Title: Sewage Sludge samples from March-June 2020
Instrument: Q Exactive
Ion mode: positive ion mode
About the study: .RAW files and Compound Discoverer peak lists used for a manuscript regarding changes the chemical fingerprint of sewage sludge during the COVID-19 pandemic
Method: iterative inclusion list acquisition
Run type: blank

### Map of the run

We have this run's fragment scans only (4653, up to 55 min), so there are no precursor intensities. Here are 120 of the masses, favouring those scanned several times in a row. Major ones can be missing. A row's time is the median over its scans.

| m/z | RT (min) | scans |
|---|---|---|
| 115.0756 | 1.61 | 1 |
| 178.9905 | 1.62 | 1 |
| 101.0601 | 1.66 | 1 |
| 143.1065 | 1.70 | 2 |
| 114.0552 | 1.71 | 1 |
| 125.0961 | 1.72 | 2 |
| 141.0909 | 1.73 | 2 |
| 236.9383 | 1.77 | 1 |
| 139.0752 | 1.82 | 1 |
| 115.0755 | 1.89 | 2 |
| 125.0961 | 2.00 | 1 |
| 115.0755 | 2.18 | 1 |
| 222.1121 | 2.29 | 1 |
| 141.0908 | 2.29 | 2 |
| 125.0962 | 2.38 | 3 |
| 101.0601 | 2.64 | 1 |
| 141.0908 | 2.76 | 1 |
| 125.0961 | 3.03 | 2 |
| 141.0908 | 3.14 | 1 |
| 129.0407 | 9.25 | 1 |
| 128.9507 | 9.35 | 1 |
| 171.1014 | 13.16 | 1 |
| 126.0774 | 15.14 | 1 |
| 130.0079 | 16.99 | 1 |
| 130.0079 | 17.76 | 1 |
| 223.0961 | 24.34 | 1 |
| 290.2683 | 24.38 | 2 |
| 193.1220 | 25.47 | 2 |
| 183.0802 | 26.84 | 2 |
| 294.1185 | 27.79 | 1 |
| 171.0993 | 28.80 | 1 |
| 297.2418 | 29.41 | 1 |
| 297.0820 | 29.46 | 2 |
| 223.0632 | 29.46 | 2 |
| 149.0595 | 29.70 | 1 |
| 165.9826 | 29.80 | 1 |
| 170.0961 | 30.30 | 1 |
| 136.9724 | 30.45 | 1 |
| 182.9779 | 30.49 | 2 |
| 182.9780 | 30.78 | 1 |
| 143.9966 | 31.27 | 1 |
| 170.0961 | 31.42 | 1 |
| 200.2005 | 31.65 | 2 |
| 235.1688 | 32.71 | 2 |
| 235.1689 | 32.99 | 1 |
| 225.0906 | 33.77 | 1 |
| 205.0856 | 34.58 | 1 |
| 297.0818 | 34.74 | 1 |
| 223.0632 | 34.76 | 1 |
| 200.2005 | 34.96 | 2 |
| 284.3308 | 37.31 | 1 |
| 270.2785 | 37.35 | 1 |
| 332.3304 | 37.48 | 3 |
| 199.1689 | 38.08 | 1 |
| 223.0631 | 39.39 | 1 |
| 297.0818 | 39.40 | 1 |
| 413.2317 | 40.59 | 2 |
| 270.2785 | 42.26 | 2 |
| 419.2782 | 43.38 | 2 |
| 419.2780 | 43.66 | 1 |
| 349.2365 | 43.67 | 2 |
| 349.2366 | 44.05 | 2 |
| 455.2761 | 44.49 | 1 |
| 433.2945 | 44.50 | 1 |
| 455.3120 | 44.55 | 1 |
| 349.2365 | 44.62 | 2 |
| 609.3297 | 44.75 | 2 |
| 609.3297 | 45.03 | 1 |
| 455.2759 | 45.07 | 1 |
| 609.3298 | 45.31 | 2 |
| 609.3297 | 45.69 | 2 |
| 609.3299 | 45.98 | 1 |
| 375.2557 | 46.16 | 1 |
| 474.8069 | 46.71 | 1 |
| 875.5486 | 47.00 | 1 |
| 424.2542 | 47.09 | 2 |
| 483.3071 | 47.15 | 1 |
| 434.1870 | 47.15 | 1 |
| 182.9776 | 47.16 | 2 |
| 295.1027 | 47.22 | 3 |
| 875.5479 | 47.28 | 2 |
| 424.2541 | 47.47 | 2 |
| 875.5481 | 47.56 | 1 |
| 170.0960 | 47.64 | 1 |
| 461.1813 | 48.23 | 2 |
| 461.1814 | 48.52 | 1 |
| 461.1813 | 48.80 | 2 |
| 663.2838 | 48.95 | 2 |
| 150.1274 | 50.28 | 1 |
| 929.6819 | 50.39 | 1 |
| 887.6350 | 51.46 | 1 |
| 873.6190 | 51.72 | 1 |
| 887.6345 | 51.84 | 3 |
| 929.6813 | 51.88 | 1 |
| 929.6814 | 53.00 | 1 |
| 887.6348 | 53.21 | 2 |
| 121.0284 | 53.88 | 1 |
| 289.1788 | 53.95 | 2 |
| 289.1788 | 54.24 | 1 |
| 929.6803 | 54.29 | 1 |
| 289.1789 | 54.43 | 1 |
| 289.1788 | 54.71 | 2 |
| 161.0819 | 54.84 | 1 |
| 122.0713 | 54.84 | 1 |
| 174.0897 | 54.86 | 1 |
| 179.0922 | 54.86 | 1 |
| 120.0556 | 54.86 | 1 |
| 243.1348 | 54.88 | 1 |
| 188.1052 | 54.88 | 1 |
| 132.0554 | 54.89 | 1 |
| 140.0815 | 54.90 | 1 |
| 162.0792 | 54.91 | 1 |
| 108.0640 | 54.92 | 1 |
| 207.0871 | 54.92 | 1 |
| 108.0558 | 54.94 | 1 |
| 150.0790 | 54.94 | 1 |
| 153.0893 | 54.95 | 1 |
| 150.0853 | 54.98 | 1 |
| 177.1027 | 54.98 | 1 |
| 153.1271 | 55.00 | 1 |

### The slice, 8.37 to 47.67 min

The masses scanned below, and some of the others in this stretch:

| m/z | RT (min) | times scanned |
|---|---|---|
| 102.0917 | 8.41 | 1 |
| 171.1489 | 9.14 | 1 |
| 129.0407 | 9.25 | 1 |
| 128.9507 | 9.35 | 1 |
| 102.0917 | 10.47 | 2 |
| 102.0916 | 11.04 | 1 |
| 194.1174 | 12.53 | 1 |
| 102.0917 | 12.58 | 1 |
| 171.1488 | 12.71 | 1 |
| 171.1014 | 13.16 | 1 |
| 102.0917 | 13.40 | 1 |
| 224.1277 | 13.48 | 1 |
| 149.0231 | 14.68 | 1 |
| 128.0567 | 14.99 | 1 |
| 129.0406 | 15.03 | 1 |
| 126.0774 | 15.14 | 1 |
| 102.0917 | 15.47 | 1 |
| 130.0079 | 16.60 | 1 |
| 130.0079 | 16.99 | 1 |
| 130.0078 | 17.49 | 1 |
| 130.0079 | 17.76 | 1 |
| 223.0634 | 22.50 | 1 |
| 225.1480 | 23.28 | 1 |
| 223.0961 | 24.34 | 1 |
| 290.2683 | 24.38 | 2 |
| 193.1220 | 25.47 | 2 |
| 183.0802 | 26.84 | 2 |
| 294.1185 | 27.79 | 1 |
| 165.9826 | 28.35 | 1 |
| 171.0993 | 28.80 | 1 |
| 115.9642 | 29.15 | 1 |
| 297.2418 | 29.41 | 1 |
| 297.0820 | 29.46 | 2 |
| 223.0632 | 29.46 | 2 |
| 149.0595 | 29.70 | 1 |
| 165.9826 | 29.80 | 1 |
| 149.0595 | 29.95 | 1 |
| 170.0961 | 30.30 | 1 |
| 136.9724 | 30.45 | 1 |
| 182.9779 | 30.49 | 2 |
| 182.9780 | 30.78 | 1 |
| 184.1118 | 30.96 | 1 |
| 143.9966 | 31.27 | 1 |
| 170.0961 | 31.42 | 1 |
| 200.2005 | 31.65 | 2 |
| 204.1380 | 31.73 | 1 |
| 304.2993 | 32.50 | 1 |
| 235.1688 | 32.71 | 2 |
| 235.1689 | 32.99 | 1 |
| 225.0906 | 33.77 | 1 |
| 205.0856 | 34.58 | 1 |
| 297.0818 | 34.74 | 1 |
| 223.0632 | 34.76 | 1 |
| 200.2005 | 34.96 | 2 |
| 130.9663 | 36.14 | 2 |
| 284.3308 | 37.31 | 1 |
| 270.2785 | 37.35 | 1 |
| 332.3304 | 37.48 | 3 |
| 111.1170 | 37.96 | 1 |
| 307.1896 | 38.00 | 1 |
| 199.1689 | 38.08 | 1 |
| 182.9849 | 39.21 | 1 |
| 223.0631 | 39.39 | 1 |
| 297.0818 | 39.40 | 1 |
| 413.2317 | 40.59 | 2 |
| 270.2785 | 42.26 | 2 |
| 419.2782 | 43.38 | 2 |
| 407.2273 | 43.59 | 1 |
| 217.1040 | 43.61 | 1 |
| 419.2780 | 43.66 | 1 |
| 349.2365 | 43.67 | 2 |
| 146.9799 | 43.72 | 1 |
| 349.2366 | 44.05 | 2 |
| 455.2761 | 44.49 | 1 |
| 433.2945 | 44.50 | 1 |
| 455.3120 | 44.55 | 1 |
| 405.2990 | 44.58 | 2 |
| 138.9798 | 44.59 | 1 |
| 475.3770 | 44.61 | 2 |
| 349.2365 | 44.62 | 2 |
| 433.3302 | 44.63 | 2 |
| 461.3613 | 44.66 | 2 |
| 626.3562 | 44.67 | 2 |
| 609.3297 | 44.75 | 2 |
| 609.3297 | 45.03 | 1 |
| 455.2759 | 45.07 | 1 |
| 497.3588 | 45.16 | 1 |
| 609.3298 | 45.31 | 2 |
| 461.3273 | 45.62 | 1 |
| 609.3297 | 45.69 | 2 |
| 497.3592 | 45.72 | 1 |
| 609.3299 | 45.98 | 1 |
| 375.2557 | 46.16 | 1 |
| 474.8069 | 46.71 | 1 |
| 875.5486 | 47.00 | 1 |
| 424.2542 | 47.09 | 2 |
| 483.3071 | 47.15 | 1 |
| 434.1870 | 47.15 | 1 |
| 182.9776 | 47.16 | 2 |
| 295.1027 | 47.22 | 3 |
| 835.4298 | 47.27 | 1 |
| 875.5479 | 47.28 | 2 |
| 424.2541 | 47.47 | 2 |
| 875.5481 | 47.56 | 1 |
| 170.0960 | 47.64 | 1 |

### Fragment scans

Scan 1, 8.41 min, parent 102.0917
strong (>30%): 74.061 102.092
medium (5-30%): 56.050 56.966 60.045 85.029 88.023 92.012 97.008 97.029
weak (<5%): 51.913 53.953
Ion formula C5H12NO+; adduct and structure open.

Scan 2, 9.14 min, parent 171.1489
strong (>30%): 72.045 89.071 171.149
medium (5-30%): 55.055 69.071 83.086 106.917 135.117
C9H19N2O+; most likely C9H18N2O as [M+H]+. No structure assigned. Confidence 0.91.
Fragment ions: 55.055 C4H7+; 69.071 C5H9+; 72.045 C3H6NO+ (C6H13N lost); 83.086 C6H11+ (C3H8N2O lost); 89.071 C3H9N2O+ (C6H10 lost); 171.149 C9H19N2O+ precursor
Structure candidates for C9H18N2O [M+H]+, most likely first: 3-Cyclohexyl-1,1-dimethylurea, CN(C)C(=O)NC1CCCCC1 49%; other 51%

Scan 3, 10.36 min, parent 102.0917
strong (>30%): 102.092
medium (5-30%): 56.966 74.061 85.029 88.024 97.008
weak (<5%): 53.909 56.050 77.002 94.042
Ion formula C5H12NO+; adduct and structure open.

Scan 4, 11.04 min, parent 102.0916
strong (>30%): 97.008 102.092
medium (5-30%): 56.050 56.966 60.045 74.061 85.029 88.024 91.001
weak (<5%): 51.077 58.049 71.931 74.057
Precursor loses C2H4 to 74.061, C3H6 to 60.045, C2H6O to 56.050.

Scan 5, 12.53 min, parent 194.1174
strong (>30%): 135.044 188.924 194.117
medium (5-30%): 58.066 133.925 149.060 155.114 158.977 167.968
Ion formula C11H16NO2+; adduct and structure open. Confidence 0.99.
Fragment ions: 58.066 C3H8N+; 135.044 C8H7O2+ (C3H9N lost); 149.060 C9H9O2+ (C2H7N lost); 194.117 C11H16NO2+ precursor
Structure candidates for C11H15NO2 [M+H]+, most likely first: 3,4-Methylenedioxy-N-methylamphetamine (MDMA), CNC(C)Cc1ccc2c(c1)OCO2 42%; 1,3-Benzodioxolylbutanamine, CCC(N)Cc1ccc2c(c1)OCO2 7%; Lobivine, CN(C)CCc1ccc2c(c1)OCO2 6%; 3,4-Methylenedioxyphentermine, CC(C)(N)Cc1ccc2c(c1)OCO2 4%; other 41%

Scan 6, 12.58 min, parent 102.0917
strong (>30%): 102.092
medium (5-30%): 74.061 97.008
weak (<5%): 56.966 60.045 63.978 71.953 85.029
Ion formula C5H12NO+; adduct and structure open.

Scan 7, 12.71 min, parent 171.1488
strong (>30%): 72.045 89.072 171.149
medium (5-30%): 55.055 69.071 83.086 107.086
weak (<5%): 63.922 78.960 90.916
C9H19N2O+; most likely C9H18N2O as [M+H]+. No structure assigned. Confidence 0.91.
Fragment ions: 55.055 C4H7+; 69.071 C5H9+; 72.045 C3H6NO+ (C6H13N lost); 83.086 C6H11+ (C3H8N2O lost); 89.072 C3H9N2O+ (C6H10 lost); 107.086 C8H11+; 171.149 C9H19N2O+ precursor
Structure candidates for C9H18N2O [M+H]+, most likely first: 3-Cyclohexyl-1,1-dimethylurea, CN(C)C(=O)NC1CCCCC1 49%; other 51%

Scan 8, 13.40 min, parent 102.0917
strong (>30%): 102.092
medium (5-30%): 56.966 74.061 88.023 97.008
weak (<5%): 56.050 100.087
Ion formula C5H12NO+; adduct and structure open.

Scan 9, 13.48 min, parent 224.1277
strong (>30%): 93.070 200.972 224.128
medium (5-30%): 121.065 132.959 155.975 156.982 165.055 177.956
Tentative composition C12H18NO3+.

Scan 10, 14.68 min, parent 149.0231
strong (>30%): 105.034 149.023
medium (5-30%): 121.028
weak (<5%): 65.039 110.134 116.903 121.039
Ion formula C8H5O3+; adduct and structure open. Confidence 1.00.
Fragment ions: 65.039 C5H5+ (C3O3 lost); 105.034 C7H5O+ (CO2 lost); 121.028 C7H5O2+ (CO lost); 149.023 C8H5O3+ precursor

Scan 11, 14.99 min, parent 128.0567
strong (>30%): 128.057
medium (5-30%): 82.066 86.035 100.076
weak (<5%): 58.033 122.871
[M+H]+ of C3H5N5O; best candidate, uncertain: Ammeline, Nc1nc(N)nc(O)n1. A better scan would help confirm this. Confidence 0.68.
Structure candidates for C3H5N5O [M+H]+, most likely first: Ammeline, Nc1nc(N)nc(O)n1 68%; other 32%

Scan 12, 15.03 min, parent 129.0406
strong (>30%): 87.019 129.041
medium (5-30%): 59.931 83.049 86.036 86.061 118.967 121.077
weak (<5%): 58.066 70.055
Tentatively Terbuthylazine-TP MT24 (LM1), Nc1nc(O)nc(O)n1 or a related isomer (C3H4N4O2, [M+H]+). Confidence 0.59.
Fragment ions: 87.019 C2H3N2O2+ (CH2N2 lost); 129.041 C3H5N4O2+ precursor
Structure candidates for C3H4N4O2 [M+H]+, most likely first: Terbuthylazine-TP MT24 (LM1), Nc1nc(O)nc(O)n1 35%; N=c1nc(O)ncn1O (in silico) 3%; other 62%

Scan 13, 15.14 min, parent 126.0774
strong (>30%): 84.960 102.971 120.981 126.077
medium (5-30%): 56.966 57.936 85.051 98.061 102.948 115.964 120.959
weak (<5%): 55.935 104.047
Likely inorganic or metal-containing ion. Confidence 0.80.

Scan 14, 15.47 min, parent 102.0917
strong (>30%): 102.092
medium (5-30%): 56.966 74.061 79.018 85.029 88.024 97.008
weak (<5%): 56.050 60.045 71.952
Ion formula C5H12NO+; adduct and structure open.

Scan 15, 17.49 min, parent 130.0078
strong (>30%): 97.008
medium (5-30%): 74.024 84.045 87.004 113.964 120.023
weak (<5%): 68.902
Unknown.

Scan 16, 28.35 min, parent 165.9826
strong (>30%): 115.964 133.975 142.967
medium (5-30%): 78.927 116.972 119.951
Likely inorganic or metal-containing ion. Confidence 0.80.

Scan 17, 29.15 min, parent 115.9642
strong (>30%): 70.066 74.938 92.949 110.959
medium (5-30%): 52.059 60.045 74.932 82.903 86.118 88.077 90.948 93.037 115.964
Likely inorganic or metal-containing ion. Confidence 0.80.

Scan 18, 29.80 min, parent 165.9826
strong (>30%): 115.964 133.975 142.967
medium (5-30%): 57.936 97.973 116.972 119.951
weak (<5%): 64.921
Likely inorganic or metal-containing ion. Confidence 0.80.

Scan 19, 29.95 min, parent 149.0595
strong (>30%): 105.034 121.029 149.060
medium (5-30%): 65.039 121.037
C9H9O2+; most likely C9H8O2 as [M+H]+. No structure assigned. Confidence 0.90.
Fragment ions: 65.039 C5H5+ (C4H4O2 lost); 105.034 C7H5O+ (C2H4O lost); 121.029 C7H5O2+ (C2H4 lost); 149.060 C9H9O2+ precursor
Structure candidates for C9H8O2 [M+H]+, most likely first: 1-cyclohexa-1,5-dien-3-yn-1-yloxypropan-2-one, CC(=O)COc1cc#ccc1 14%; Vinyl benzoate, C=COC(=O)c1ccccc1 8%; other 78%

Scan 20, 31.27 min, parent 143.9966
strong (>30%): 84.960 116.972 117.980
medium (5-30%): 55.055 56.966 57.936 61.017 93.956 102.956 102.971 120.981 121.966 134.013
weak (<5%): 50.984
Likely inorganic or metal-containing ion. Confidence 0.80.

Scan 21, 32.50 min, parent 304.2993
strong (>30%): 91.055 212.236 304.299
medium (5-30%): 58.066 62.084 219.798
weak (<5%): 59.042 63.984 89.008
[M]+ of C21H38N; probably Benzododecinium, CCCCCCCCCCCC[N+](C)(C)Cc1ccccc1 or a near isomer. Confidence 0.90. Likely class: Benzene and substituted derivatives. A better scan would help confirm this.
Fragment ions: 58.066 C3H8N+; 91.055 C7H7+; 304.299 C21H38N+ precursor

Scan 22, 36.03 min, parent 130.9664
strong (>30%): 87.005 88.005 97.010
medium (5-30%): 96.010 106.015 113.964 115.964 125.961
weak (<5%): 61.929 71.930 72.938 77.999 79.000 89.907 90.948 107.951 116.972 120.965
Reads as iron adduct ion (FeC2H5NO2+). Confidence 0.97.

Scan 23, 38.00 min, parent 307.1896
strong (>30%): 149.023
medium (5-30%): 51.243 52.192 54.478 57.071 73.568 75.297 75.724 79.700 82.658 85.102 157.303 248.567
C18H27O4+; most likely C18H26O4 as [M+H]+. No structure assigned. Confidence 0.99. Likely class: Benzene and substituted derivatives.
Fragment ions: 57.071 C4H9+; 85.102 C6H13+; 149.023 C8H5O3+

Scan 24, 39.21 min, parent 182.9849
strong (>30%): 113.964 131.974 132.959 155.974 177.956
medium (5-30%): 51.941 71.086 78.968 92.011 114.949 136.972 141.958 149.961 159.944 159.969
Likely inorganic or metal-containing ion. Confidence 0.80.

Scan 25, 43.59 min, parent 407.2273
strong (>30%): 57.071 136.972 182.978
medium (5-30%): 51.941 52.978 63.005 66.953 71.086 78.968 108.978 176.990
C20H39O4S2+; most likely C20H38O4S2 as [M+H]+. No structure assigned. Confidence 0.89.
Fragment ions: 57.071 C4H9+; 71.086 C5H11+; 78.968 CH3S2+; 108.978 C2H5OS2+; 136.972 C3H5O2S2+; 182.978 C4H7O4S2+
Structure candidates for C20H38O4S2 [M+H]+, most likely first: CCCCC(CC)COC(=O)CSSCC(=O)OCC(CC)CCCC 40%; CC(C)CCCCCOC(=O)CSSCC(=O)OCCCCCC(C)C 6%; octyl 2-[(2-octoxy-2-oxoethyl)disulfanyl]acetate, CCCCCCCCOC(=O)CSSCC(=O)OCCCCCCCC 4%; other 50%

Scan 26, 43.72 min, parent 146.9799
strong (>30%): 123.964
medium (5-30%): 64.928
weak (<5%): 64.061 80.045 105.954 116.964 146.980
Reads as magnesium adduct ion (MgC2H4N2O2Cl+). Confidence 0.69.

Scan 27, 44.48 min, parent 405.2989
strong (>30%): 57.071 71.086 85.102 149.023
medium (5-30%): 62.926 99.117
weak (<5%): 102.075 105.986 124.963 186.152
C25H41O4+; most likely C25H40O4 as [M+H]+. No structure assigned. Confidence 0.98.
Fragment ions: 57.071 C4H9+; 71.086 C5H11+; 85.102 C6H13+; 99.117 C7H15+; 149.023 C8H5O3+
Structure candidates for C25H40O4 [M+H]+, most likely first: 1-O-heptyl 2-O-(8-methylnonyl) benzene-1,2-dicarboxylate, CCCCCCCOC(=O)c1ccccc1C(=O)OCCCCCCCC(C)C 20%; CC(C)CCCCCCCOC(=O)c1ccccc1C(=O)OCCCCC(C)C (in silico) 10%; CC(C)CCCCCCOC(=O)c1ccccc1C(=O)OCCCCCC(C)C 5%; CCCCCCCCCCOC(=O)c1ccccc1C(=O)OC(C(C)C)C(C)C 4%; other 61%

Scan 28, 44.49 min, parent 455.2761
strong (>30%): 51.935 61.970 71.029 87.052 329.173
Tentative composition C26H40NaO5+.

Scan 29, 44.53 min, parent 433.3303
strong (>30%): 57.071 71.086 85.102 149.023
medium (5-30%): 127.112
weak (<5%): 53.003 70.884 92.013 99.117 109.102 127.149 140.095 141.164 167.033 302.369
C27H45O4+; most likely C27H44O4 as [M+H]+. No structure assigned. Confidence 0.92. Likely class: Benzene and substituted derivatives.
Fragment ions: 57.071 C4H9+; 71.086 C5H11+; 85.102 C6H13+; 127.112 C8H15O+; 149.023 C8H5O3+
Structure candidates for C27H44O4 [M+H]+, most likely first: CC(C)CCCCCCCOC(=O)c1ccccc1C(=O)OCCCCCCC(C)C 14%; 2-O-decyl 1-O-nonyl benzene-1,2-dicarboxylate, CCCCCCCCCCOC(=O)c1ccccc1C(=O)OCCCCCCCCC 9%; other 77%

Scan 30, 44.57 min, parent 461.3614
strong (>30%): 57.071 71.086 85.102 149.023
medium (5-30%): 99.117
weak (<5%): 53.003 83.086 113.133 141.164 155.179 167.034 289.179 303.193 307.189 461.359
Tentatively CC(C)CCCCCCCCOC(=O)c1ccccc1C(=O)OCCCCCCCC(C)C or a related isomer (C29H48O4, [M+H]+). Confidence 0.51. Likely class: Benzene and substituted derivatives.
Fragment ions: 57.071 C4H9+; 71.086 C5H11+; 85.102 C6H13+; 99.117 C7H15+; 149.023 C8H5O3+; 461.359 C29H49O4+ precursor
Structure candidates for C29H48O4 [M+H]+, most likely first: CC(C)CCCCCCCCOC(=O)c1ccccc1C(=O)OCCCCCCCC(C)C 16%; 1-O-decyl 2-O-undecyl benzene-1,2-dicarboxylate, CCCCCCCCCCCOC(=O)c1ccccc1C(=O)OCCCCCCCCCC 8%; CC(C)CCCCCCCCCCOC(=O)c1ccccc1C(=O)OCCCCCC(C)C 5%; 1-O-decyl 2-O-(9-methyldecyl) benzene-1,2-dicarboxylate, CCCCCCCCCCOC(=O)c1ccccc1C(=O)OCCCCCCCCC(C)C 4%; 2-O-(8-methylnonyl) 1-O-undecyl benzene-1,2-dicarboxylate, CCCCCCCCCCCOC(=O)c1ccccc1C(=O)OCCCCCCCC(C)C 3%; other 64%

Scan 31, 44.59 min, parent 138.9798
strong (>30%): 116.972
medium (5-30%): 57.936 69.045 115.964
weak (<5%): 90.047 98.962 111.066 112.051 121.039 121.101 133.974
Likely inorganic or metal-containing ion. Confidence 0.80.

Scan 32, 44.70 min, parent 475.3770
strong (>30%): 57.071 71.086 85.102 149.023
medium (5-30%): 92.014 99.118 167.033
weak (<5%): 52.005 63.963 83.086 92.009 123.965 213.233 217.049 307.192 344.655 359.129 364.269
C30H51O4+; most likely C30H50O4 as [M+H]+. No structure assigned. Confidence 0.87. Likely class: Benzene and substituted derivatives.
Fragment ions: 57.071 C4H9+; 71.086 C5H11+; 85.102 C6H13+; 99.118 C7H15+; 149.023 C8H5O3+; 167.033 C8H7O4+; 307.192 C18H27O4+
Structure candidates for C30H50O4 [M+H]+, most likely first: bis(9-methyldecyl) benzene-1,2-dicarboxylate, CC(C)CCCCCCCCOC(=O)c1ccccc1C(=O)OCCCCCCCCC(C)C 15%; Diundecyl phthalate, CCCCCCCCCCCOC(=O)c1ccccc1C(=O)OCCCCCCCCCCC 7%; bis(3,7,7-trimethyloctyl) benzene-1,2-dicarboxylate, CC(CCCC(C)(C)C)CCOC(=O)c1ccccc1C(=O)OCCC(C)CCCC(C)(C)C 5%; other 73%

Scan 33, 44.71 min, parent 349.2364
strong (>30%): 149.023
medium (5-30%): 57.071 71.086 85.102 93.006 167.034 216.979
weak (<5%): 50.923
Tentatively 2-O-(8-methylnonyl) 1-O-propyl benzene-1,2-dicarboxylate, CCCOC(=O)c1ccccc1C(=O)OCCCCCCCC(C)C or a related isomer (C21H32O4, [M+H]+). Confidence 0.51. Likely class: Benzene and substituted derivatives.
Fragment ions: 57.071 C4H9+; 71.086 C5H11+; 85.102 C6H13+; 149.023 C8H5O3+; 167.034 C8H7O4+

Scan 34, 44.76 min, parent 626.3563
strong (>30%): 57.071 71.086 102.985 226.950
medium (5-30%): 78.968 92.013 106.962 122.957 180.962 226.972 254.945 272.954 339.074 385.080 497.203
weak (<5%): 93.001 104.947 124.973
Tentative composition C30H60NO6S3+. Confidence 0.54.
Fragment ions: 57.071 C4H9+; 71.086 C5H11+; 78.968 CH3S2+; 102.985 C3H3O2S+; 106.962 C2H3OS2+; 122.957 C2H3O2S2+; 180.962 C4H5O4S2+
Structure candidates for C30H56O6S3 [M+NH4]+, most likely first: CCCCC(CC)COC(=O)CSSC(SCC(=O)OCC(CC)CCCC)C(=O)OCC(CC)CCCC (in silico) 13%; other 87%

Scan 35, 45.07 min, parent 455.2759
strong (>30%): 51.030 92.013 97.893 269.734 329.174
Tentative composition C26H40NaO5+.

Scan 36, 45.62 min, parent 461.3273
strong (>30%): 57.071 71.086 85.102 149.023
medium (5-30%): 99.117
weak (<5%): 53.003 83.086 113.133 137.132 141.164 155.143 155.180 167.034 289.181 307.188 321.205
Unassigned.

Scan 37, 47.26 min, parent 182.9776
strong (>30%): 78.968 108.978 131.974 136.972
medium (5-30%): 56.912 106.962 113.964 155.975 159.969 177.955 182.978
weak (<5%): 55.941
[M+H]+ of C4H6O4S2; best candidate, uncertain: 2-(carboxymethyldisulfanyl)acetic acid, O=C(O)CSSCC(=O)O. Confidence 0.56. Likely class: Carboxylic acids and derivatives.
Fragment ions: 78.968 CH3S2+; 106.962 C2H3OS2+ (C2H4O3 lost); 108.978 C2H5OS2+ (C2H2O3 lost); 136.972 C3H5O2S2+ (CH2O2 lost); 182.978 C4H7O4S2+ precursor
Structure candidates for C4H6O4S2 [M+H]+, most likely first: 2-(carboxymethyldisulfanyl)acetic acid, O=C(O)CSSCC(=O)O 56%; (2-sulfanylacetyl)sulfanyl 2-hydroxyacetate, O=C(CO)OSC(=O)CS 3%; other 41%

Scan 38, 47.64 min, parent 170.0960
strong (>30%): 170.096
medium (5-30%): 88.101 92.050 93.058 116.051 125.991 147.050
Ion formula C12H12N+; adduct and structure open.

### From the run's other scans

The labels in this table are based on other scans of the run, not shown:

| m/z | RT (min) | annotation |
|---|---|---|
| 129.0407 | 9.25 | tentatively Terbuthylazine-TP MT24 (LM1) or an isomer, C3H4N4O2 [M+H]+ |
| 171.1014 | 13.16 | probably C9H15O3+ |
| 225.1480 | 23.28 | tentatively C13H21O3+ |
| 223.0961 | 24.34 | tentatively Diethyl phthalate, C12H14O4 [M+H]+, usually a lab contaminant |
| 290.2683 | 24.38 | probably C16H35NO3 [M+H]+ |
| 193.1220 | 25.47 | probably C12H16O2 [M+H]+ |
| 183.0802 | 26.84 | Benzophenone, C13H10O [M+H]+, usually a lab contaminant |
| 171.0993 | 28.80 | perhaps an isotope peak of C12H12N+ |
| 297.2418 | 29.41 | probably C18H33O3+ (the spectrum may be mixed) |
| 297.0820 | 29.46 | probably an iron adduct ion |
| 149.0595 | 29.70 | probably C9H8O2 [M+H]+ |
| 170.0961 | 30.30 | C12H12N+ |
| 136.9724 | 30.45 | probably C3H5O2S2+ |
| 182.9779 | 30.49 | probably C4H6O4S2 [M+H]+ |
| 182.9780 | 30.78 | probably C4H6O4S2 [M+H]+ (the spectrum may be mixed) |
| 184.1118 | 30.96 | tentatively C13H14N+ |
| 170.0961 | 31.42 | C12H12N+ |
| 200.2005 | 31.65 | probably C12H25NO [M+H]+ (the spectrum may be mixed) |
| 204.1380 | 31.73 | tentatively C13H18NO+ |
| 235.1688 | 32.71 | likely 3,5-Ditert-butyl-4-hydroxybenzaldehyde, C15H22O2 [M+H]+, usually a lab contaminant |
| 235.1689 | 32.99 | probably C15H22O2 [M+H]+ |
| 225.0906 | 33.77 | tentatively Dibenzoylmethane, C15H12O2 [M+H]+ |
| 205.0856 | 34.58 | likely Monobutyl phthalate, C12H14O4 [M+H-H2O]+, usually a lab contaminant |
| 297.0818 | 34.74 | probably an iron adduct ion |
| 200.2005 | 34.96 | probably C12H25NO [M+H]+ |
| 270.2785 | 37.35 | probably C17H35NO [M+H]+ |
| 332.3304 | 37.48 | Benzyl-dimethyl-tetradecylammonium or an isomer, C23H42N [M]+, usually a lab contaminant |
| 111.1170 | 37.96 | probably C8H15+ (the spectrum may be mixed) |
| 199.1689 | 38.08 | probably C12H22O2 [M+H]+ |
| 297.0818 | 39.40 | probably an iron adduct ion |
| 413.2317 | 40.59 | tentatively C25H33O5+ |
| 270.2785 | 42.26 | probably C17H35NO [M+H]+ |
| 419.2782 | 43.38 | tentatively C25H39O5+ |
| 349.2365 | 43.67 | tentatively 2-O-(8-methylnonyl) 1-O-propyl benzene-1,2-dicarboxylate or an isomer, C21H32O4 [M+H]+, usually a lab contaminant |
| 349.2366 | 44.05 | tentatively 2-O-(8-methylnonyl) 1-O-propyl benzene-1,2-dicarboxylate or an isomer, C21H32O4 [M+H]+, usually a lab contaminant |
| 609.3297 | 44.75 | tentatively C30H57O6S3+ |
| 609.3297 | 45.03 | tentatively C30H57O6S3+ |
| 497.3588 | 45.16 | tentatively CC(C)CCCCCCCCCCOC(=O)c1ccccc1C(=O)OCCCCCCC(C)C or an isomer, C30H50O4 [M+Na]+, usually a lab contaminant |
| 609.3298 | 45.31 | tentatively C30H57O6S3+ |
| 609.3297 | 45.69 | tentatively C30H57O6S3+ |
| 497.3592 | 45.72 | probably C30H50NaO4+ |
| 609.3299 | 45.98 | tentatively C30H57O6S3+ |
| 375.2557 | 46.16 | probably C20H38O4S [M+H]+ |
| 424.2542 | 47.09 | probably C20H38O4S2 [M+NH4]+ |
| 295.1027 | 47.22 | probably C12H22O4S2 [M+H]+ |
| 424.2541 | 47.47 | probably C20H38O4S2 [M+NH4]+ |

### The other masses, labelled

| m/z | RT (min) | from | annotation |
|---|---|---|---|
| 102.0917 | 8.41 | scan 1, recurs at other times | probably C5H12NO+ (perhaps background, or a peak's tail) |
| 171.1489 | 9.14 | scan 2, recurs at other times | probably C9H18N2O [M+H]+ (perhaps background, or a peak's tail) |
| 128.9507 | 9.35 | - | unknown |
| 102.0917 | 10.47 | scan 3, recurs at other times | probably C5H12NO+ (perhaps background, or a peak's tail) |
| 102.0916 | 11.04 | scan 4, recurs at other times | unknown (perhaps background, or a peak's tail) |
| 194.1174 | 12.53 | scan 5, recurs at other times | C11H16NO2+ (perhaps background, or a peak's tail) |
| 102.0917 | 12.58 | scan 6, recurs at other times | probably C5H12NO+ (perhaps background, or a peak's tail) |
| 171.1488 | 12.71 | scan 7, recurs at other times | probably C9H18N2O [M+H]+ (perhaps background, or a peak's tail) |
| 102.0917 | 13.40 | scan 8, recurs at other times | probably C5H12NO+ (perhaps background, or a peak's tail) |
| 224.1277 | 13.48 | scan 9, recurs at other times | tentatively C12H18NO3+ (perhaps background, or a peak's tail) |
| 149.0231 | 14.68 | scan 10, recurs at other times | C8H5O3+ (perhaps background, or a peak's tail) |
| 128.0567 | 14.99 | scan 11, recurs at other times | tentatively Ammeline, C3H5N5O [M+H]+ (perhaps background, or a peak's tail) |
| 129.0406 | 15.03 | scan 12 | tentatively Terbuthylazine-TP MT24 (LM1) or an isomer, C3H4N4O2 [M+H]+ |
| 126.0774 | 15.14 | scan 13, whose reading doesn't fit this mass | unknown |
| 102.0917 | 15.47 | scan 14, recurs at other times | probably C5H12NO+ (perhaps background, or a peak's tail) |
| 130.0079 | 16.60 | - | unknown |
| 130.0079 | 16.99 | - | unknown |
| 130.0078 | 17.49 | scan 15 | unknown |
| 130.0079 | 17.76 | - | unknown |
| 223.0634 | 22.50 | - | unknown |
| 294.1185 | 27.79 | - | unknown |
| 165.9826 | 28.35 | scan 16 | probably an inorganic or metal-containing ion |
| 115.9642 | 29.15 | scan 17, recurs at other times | probably an inorganic or metal-containing ion (perhaps background, or a peak's tail) |
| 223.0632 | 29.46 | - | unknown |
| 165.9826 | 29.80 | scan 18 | probably an inorganic or metal-containing ion |
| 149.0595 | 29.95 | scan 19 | probably C9H8O2 [M+H]+ |
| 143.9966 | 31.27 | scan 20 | probably an inorganic or metal-containing ion |
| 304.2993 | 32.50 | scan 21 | likely Benzododecinium or an isomer, C21H38N [M]+, usually a lab contaminant |
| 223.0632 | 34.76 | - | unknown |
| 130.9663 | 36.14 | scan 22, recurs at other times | probably an iron adduct ion (perhaps background, or a peak's tail) |
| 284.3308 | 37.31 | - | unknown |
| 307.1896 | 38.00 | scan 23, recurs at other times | probably C18H26O4 [M+H]+ (perhaps background, or a peak's tail) |
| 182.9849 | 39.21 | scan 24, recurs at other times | probably an inorganic or metal-containing ion (perhaps background, or a peak's tail) |
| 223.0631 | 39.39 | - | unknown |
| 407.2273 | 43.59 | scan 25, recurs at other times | probably C20H38O4S2 [M+H]+ (perhaps background, or a peak's tail) |
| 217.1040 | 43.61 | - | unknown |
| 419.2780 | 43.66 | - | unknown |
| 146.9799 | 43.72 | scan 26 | probably a magnesium adduct ion |
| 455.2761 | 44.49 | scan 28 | tentatively C26H40NaO5+ |
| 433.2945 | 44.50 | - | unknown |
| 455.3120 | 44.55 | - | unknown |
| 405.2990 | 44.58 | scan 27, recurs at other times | probably C25H40O4 [M+H]+ (perhaps background, or a peak's tail) |
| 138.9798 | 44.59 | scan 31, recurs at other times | probably an inorganic or metal-containing ion (perhaps background, or a peak's tail) |
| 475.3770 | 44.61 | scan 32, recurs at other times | probably C30H50O4 [M+H]+ (perhaps background, or a peak's tail) |
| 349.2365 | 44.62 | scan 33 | tentatively 2-O-(8-methylnonyl) 1-O-propyl benzene-1,2-dicarboxylate or an isomer, C21H32O4 [M+H]+, usually a lab contaminant |
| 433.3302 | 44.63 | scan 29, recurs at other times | probably C27H44O4 [M+H]+ (perhaps background, or a peak's tail) |
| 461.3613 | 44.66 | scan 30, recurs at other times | tentatively CC(C)CCCCCCCCOC(=O)c1ccccc1C(=O)OCCCCCCCC(C)C or an isomer, C29H48O4 [M+H]+, usually a lab contaminant (perhaps background, or a peak's tail) |
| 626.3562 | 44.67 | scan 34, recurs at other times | tentatively C30H60NO6S3+ (perhaps background, or a peak's tail) |
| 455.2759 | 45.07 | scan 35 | tentatively C26H40NaO5+ |
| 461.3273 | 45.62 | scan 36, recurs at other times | unknown (perhaps background, or a peak's tail) |
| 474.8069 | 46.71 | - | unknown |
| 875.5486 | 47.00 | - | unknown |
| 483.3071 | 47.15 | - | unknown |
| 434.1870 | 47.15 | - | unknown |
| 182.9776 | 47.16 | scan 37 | tentatively 2-(carboxymethyldisulfanyl)acetic acid, C4H6O4S2 [M+H]+ |
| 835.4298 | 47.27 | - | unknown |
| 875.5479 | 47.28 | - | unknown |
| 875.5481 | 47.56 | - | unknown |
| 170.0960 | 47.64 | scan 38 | probably C12H12N+ |